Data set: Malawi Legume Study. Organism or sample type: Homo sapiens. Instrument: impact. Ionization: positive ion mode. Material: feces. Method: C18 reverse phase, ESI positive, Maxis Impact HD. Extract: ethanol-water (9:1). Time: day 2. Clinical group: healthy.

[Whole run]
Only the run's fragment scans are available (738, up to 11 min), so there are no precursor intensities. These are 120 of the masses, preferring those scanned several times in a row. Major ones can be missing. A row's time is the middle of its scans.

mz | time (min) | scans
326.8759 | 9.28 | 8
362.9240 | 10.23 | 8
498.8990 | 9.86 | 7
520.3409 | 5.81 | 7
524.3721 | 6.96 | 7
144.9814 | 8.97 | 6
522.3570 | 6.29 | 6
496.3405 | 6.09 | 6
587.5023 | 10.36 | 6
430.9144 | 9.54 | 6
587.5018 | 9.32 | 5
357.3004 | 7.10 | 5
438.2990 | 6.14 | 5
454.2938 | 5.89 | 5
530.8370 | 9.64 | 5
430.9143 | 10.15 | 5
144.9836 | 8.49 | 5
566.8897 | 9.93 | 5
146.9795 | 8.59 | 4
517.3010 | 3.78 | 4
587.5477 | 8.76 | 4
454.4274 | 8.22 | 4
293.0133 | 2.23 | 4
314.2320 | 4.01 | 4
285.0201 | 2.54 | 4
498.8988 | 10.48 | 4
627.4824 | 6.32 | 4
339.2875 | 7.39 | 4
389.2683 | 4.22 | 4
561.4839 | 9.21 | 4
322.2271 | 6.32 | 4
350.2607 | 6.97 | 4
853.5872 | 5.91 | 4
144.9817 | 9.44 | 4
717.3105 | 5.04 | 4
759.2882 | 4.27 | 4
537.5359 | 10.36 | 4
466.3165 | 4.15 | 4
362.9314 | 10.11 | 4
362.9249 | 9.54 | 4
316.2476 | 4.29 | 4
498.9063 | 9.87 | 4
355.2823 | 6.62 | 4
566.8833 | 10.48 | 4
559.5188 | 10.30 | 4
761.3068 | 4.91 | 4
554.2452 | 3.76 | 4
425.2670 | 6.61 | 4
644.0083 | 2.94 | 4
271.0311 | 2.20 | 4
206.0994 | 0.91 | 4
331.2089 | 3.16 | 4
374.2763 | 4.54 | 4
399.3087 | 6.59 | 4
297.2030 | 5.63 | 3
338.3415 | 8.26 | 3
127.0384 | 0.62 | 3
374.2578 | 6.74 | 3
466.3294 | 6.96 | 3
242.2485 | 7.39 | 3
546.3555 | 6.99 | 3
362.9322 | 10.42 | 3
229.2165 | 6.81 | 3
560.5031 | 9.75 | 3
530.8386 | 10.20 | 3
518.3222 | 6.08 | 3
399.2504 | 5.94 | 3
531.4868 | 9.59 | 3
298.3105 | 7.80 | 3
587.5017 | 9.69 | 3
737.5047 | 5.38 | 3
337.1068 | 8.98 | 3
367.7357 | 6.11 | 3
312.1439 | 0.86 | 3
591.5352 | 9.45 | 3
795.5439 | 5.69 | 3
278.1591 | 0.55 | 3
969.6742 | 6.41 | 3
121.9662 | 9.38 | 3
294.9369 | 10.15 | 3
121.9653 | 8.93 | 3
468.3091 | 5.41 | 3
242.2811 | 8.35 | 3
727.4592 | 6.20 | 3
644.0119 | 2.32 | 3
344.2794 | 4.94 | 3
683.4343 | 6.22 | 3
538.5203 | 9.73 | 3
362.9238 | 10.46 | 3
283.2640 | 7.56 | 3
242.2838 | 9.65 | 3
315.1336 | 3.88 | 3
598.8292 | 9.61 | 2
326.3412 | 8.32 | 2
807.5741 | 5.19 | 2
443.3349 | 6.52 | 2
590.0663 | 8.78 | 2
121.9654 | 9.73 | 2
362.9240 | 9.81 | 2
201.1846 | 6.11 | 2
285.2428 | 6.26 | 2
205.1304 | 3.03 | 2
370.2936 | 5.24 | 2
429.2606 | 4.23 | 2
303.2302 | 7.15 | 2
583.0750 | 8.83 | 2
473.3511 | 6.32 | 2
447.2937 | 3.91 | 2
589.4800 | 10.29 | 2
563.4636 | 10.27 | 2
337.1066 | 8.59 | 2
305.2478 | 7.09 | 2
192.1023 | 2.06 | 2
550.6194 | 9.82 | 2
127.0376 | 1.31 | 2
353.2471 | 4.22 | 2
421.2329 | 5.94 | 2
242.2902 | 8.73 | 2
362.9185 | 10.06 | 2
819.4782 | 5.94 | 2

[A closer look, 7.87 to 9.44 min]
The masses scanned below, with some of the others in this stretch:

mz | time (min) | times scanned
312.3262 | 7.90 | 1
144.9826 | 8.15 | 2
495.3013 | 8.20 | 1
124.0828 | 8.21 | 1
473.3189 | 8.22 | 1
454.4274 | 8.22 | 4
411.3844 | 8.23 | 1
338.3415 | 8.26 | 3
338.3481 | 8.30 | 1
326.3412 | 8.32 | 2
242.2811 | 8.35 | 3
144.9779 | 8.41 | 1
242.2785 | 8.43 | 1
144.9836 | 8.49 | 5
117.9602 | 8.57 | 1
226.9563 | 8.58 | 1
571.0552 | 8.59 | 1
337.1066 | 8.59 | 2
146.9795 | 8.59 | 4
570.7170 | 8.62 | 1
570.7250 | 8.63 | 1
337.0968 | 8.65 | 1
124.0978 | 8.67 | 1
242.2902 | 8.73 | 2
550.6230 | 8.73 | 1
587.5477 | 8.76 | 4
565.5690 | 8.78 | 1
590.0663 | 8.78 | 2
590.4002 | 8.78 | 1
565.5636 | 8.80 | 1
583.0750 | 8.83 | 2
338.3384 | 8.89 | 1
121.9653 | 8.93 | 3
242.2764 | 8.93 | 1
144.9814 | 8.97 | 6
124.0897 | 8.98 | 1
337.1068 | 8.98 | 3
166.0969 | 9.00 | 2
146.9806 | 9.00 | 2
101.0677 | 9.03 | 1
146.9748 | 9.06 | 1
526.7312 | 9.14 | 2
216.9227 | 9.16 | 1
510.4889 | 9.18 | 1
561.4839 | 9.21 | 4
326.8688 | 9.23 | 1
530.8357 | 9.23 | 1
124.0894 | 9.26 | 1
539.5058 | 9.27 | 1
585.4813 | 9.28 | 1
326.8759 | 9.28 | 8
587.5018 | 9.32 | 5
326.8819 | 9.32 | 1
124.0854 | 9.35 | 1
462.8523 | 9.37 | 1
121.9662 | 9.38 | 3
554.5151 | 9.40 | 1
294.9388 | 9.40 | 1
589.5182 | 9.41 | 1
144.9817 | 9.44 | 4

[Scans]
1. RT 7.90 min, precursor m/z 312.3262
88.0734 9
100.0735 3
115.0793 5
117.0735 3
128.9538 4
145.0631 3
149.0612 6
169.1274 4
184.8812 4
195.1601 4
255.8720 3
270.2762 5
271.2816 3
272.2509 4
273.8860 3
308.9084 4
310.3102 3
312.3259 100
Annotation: Tentative composition C20H42NO+. A better scan would help confirm this.

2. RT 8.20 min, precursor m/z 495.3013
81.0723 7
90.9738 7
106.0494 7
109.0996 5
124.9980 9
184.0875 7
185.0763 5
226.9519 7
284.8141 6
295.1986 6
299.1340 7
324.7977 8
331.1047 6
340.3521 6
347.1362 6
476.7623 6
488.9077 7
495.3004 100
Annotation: Tentative composition C29H45NaO3P+. This ion alone may not settle the call.

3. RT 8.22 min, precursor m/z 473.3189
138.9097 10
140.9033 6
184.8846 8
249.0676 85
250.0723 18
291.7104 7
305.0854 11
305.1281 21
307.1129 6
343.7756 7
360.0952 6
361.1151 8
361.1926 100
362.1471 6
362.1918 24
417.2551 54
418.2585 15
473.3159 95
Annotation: Likely formula C29H45O3P ([M+H]+, ion C29H46O3P+). A better scan would help confirm this. Confidence 0.75.
Peaks: 249.0676 = C13H14O3P+ | 305.1281 = C17H22O3P+ | 361.1926 = C21H30O3P+ | 417.2551 = C25H38O3P+ | 473.3159 = C29H46O3P+ precursor
Structure candidates for C29H45O3P [M+H]+, most likely first: bis(2,4-ditert-butylphenyl) methyl phosphite, COP(Oc1ccc(C(C)(C)C)cc1C(C)(C)C)Oc1ccc(C(C)(C)C)cc1C(C)(C)C (0.17) | CC(C)(C)c1ccc(OP(C)(=O)Oc2ccc(C(C)(C)C)cc2C(C)(C)C)c(C(C)(C)C)c1 (0.15) | none of these (0.68)

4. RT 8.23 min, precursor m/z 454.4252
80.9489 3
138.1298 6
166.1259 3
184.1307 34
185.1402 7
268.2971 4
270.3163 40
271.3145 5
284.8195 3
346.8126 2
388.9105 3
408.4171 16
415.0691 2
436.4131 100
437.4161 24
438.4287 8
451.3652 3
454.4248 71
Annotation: Composition C28H56NO3+; not identified further. A better scan would help confirm this. Confidence 0.96.
Peaks: 270.3163 = C18H40N+ | 408.4171 = C27H54NO+ | 436.4131 = C28H54NO2+ | 454.4248 = C28H56NO3+ precursor
Structure candidates for C28H55NO3 [M+H]+, most likely first: 10-(octadecylamino)-10-oxodecanoic acid, CCCCCCCCCCCCCCCCCCNC(=O)CCCCCCCCC(=O)O (0.19) | none of these (0.81)

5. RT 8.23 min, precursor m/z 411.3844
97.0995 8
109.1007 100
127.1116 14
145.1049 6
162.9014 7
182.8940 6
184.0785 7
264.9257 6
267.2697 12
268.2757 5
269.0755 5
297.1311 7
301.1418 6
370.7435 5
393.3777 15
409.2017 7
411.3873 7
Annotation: Composition C26H51O3+; not identified further. A better scan would help confirm this. Confidence 0.94.
Peaks: 109.1007 = C8H13+ | 127.1116 = C8H15O+ | 267.2697 = C18H35O+ | 411.3873 = C26H51O3+ precursor

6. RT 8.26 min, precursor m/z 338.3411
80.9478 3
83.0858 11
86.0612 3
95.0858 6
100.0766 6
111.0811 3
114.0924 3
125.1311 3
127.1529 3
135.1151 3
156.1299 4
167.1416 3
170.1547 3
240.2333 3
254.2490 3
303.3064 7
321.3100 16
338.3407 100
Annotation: Composition C22H44NO+; not identified further.

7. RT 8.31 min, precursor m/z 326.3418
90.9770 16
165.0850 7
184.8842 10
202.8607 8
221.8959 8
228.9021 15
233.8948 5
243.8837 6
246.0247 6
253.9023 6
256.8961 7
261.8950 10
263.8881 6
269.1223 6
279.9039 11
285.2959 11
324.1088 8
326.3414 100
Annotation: Tentative composition C21H44NO+. A better scan would help confirm this.

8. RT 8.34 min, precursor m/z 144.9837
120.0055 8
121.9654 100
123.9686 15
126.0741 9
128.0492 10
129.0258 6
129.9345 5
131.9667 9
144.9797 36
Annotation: Tentative composition C5H2N2NaS+. A better scan would help confirm this. Some main peaks are unassigned, so the spectrum may be mixed.

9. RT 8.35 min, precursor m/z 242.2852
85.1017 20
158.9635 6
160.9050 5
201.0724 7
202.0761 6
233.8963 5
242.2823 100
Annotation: Composition C16H36N+; not identified further.

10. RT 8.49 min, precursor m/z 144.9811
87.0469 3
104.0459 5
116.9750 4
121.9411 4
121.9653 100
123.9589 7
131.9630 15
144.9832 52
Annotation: Reads as inorganic or metal-containing ion. Confidence 0.80.

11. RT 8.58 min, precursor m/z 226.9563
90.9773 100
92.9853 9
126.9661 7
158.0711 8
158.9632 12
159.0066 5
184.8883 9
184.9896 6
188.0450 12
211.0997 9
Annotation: Reads as inorganic or metal-containing ion. A better scan would help confirm this. Confidence 0.61.

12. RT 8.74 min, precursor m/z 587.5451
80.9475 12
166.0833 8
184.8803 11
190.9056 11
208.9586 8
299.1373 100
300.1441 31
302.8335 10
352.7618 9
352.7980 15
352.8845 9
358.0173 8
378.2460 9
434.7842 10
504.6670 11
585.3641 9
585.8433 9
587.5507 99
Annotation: Tentative composition C36H72N2NaO2+. This ion alone may not settle the call. Some main peaks are unassigned, so the spectrum may be mixed.

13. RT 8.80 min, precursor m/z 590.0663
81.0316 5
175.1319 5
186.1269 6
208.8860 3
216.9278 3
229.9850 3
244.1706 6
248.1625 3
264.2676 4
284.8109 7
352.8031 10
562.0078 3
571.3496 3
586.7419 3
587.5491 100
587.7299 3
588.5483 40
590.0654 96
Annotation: Reads as inorganic or metal-containing ion. A better scan would help confirm this. Confidence 0.78.

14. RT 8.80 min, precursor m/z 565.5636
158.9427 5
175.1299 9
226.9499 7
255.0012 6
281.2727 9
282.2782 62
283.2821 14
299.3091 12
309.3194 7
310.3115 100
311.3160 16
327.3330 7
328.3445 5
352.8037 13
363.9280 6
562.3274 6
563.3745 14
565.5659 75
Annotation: Tentative composition C36H73N2O2+. A better scan would help confirm this. Confidence 0.78.
Peaks: 282.2782 = C18H36NO+ | 310.3115 = C20H40NO+ | 565.5659 = C36H73N2O2+ precursor
Structure candidates for C36H72N2O2 [M+H]+, most likely first: N-[2-(hexadecanoylamino)ethyl]octadecanamide, CCCCCCCCCCCCCCCCCC(=O)NCCNC(=O)CCCCCCCCCCCCCCC (0.23) | N-[4-(hexadecanoylamino)butyl]hexadecanamide, CCCCCCCCCCCCCCCC(=O)NCCCCNC(=O)CCCCCCCCCCCCCCC (0.07) | none of these (0.70)

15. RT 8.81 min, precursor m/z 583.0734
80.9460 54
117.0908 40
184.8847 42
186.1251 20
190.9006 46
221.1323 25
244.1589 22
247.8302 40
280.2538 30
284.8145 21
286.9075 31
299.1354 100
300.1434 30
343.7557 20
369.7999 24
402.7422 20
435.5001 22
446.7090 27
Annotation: Reads as inorganic or metal-containing ion. A better scan would help confirm this. Confidence 0.73.

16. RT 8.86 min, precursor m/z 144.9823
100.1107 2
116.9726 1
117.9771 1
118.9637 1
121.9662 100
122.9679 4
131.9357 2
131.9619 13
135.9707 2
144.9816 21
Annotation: Reads as inorganic or metal-containing ion. Confidence 0.80.

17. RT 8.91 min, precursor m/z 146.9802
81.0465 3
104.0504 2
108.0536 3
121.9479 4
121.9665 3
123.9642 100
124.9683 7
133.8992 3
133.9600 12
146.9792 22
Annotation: Reads as inorganic or metal-containing ion. Confidence 0.80.

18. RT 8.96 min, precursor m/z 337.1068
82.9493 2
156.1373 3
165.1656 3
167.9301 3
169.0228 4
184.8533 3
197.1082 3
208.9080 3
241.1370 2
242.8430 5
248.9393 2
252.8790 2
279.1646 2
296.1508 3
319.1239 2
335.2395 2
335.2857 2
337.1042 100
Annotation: Tentative composition C18H18NaO5+. A better scan would help confirm this.

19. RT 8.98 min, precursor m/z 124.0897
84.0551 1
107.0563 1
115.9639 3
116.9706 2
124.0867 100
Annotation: Likely formula C6H9N3 ([M+H]+, ion C6H10N3+).

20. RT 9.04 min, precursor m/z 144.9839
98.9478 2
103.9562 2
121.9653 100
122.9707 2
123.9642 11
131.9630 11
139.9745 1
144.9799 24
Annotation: Tentative composition C5H2N2NaS+. A better scan would help confirm this. Some main peaks are unassigned, so the spectrum may be mixed.

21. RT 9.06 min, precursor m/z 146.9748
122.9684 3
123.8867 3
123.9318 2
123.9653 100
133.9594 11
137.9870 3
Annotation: Reads as inorganic or metal-containing ion. Confidence 0.80.

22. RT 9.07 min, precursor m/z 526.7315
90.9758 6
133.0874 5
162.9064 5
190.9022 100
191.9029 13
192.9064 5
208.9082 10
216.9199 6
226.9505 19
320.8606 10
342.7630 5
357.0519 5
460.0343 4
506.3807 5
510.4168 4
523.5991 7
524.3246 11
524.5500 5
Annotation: Reads as inorganic or metal-containing ion. A better scan would help confirm this. Confidence 0.66.

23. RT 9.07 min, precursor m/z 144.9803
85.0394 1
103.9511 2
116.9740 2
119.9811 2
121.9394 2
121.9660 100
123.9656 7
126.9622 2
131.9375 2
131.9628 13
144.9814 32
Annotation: Reads as inorganic or metal-containing ion. Confidence 0.80.

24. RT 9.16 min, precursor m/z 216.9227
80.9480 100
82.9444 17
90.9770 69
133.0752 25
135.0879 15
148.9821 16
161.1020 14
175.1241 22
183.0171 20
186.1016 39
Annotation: Reads as inorganic or metal-containing ion. Confidence 0.80.

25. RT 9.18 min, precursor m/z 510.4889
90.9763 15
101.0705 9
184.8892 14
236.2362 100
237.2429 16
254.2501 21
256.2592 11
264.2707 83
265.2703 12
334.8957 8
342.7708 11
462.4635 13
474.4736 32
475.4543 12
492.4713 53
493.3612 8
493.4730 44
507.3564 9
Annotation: Likely formula C32H63NO3 ([M+H]+, ion C32H64NO3+). Confidence 0.96.
Peaks: 236.2362 = C16H30N+ | 254.2501 = C16H32NO+ | 264.2707 = C18H34N+ | 462.4635 = C31H60NO+ | 475.4543 = C32H59O2+

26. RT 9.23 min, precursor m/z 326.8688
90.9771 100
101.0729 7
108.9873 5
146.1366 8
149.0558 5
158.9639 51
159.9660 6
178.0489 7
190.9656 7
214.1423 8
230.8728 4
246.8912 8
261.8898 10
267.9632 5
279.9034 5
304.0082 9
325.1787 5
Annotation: Reads as inorganic or metal-containing ion. Confidence 0.80.

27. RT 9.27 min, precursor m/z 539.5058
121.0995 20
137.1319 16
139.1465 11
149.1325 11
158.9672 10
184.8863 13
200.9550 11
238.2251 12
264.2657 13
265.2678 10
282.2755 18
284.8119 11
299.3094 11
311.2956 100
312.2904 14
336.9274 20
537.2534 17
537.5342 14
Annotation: Tentative composition C34H67O4+. Some main peaks are unassigned, so the spectrum may be mixed.

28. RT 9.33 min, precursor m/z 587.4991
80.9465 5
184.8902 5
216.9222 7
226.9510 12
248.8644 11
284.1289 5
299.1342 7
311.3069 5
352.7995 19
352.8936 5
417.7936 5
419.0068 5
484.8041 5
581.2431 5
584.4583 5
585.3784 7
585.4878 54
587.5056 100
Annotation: Tentative composition C36H68NaO4+. A better scan would help confirm this.

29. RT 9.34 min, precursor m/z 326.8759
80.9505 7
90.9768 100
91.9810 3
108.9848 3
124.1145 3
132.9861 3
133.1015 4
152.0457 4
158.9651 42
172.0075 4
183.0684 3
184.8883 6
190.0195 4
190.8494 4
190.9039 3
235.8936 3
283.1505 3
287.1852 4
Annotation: Likely salt cluster ion: C2H4O4Cl2F3Na3K+. A better scan would help confirm this. Confidence 0.92.

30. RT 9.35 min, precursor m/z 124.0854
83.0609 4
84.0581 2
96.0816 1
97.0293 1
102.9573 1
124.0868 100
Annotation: Tentative composition C6H10N3+.

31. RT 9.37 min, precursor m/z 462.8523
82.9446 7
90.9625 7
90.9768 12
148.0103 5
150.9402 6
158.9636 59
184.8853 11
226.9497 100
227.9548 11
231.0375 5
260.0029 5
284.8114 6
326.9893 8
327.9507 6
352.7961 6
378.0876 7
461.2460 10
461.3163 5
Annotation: Reads as inorganic or metal-containing ion. A better scan would help confirm this. Confidence 0.68.

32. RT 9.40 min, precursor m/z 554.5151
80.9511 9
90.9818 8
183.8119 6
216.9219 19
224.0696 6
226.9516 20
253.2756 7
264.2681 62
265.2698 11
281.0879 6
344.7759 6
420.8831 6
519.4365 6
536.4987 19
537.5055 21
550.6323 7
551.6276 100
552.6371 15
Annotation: Likely formula C34H67NO4 ([M+H]+, ion C34H68NO4+). Some main peaks are unassigned, so the spectrum may be mixed.

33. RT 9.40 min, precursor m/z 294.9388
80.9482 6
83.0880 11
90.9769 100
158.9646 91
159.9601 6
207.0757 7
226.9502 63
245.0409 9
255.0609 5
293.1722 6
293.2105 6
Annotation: Reads as salt cluster ion. Confidence 0.97.

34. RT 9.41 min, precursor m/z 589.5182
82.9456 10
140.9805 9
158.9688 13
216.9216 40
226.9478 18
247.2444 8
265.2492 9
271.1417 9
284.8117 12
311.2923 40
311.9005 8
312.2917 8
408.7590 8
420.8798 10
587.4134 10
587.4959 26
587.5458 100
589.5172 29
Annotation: Tentative composition C36H70NaO4+. A better scan would help confirm this. Some main peaks are unassigned, so the spectrum may be mixed.

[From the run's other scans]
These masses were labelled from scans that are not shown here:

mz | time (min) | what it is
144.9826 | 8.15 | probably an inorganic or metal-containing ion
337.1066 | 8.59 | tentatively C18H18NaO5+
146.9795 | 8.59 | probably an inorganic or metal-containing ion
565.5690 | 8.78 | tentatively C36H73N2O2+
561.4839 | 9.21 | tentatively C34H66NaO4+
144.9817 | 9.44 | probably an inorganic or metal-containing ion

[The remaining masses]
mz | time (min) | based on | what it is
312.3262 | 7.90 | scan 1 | tentatively C20H42NO+
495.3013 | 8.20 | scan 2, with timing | probably [M+Na]+ of the molecule that gives 473.3189 (C29H45O3P)
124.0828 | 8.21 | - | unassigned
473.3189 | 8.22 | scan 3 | probably C29H45O3P [M+H]+
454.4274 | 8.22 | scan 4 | probably C28H56NO3+
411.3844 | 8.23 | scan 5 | probably C26H51O3+
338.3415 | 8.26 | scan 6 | probably C22H44NO+
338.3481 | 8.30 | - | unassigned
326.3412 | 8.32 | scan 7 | tentatively C21H44NO+
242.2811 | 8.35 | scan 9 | probably C16H36N+
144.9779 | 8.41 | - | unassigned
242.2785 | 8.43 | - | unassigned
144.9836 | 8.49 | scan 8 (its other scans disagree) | tentatively C5H2N2NaS+ (the spectrum may be mixed)
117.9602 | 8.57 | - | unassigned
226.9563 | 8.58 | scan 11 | probably an inorganic or metal-containing ion
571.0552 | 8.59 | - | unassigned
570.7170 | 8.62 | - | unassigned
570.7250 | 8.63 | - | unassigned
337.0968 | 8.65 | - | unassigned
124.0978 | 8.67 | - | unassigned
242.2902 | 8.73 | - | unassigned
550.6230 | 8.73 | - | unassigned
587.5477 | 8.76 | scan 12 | tentatively C36H72N2NaO2+ (the spectrum may be mixed)
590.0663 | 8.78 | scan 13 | probably an inorganic or metal-containing ion
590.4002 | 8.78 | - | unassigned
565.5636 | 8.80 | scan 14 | tentatively C36H73N2O2+
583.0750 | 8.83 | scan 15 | probably an inorganic or metal-containing ion
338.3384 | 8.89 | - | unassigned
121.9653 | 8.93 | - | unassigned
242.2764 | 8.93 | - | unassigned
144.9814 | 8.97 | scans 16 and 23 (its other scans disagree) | probably an inorganic or metal-containing ion
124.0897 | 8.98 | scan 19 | probably C6H9N3 [M+H]+
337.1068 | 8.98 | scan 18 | tentatively C18H18NaO5+
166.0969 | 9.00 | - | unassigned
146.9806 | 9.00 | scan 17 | probably an inorganic or metal-containing ion
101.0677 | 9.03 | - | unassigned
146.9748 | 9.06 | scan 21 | probably an inorganic or metal-containing ion
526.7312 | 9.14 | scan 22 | probably an inorganic or metal-containing ion
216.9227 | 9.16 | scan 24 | probably an inorganic or metal-containing ion
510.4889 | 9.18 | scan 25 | probably C32H63NO3 [M+H]+
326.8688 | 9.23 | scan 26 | probably an inorganic or metal-containing ion
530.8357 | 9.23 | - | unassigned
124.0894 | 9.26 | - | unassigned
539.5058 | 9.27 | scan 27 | tentatively C34H67O4+ (the spectrum may be mixed)
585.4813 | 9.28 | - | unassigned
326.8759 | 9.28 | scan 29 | probably a salt cluster ion
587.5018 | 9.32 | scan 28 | tentatively C36H68NaO4+
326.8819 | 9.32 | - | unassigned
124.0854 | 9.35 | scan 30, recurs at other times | tentatively C6H10N3+ (perhaps background, or a peak's tail)
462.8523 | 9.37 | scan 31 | probably an inorganic or metal-containing ion
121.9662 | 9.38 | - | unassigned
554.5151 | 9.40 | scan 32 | probably C34H67NO4 [M+H]+ (the spectrum may be mixed)
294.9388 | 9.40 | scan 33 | probably a salt cluster ion
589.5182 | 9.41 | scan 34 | tentatively C36H70NaO4+ (the spectrum may be mixed)

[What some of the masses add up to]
- At 8.22 min, 2 masses probably come from one molecule, C29H45O3P: 473.3189 [M+H]+ and 495.3013 [M+Na]+.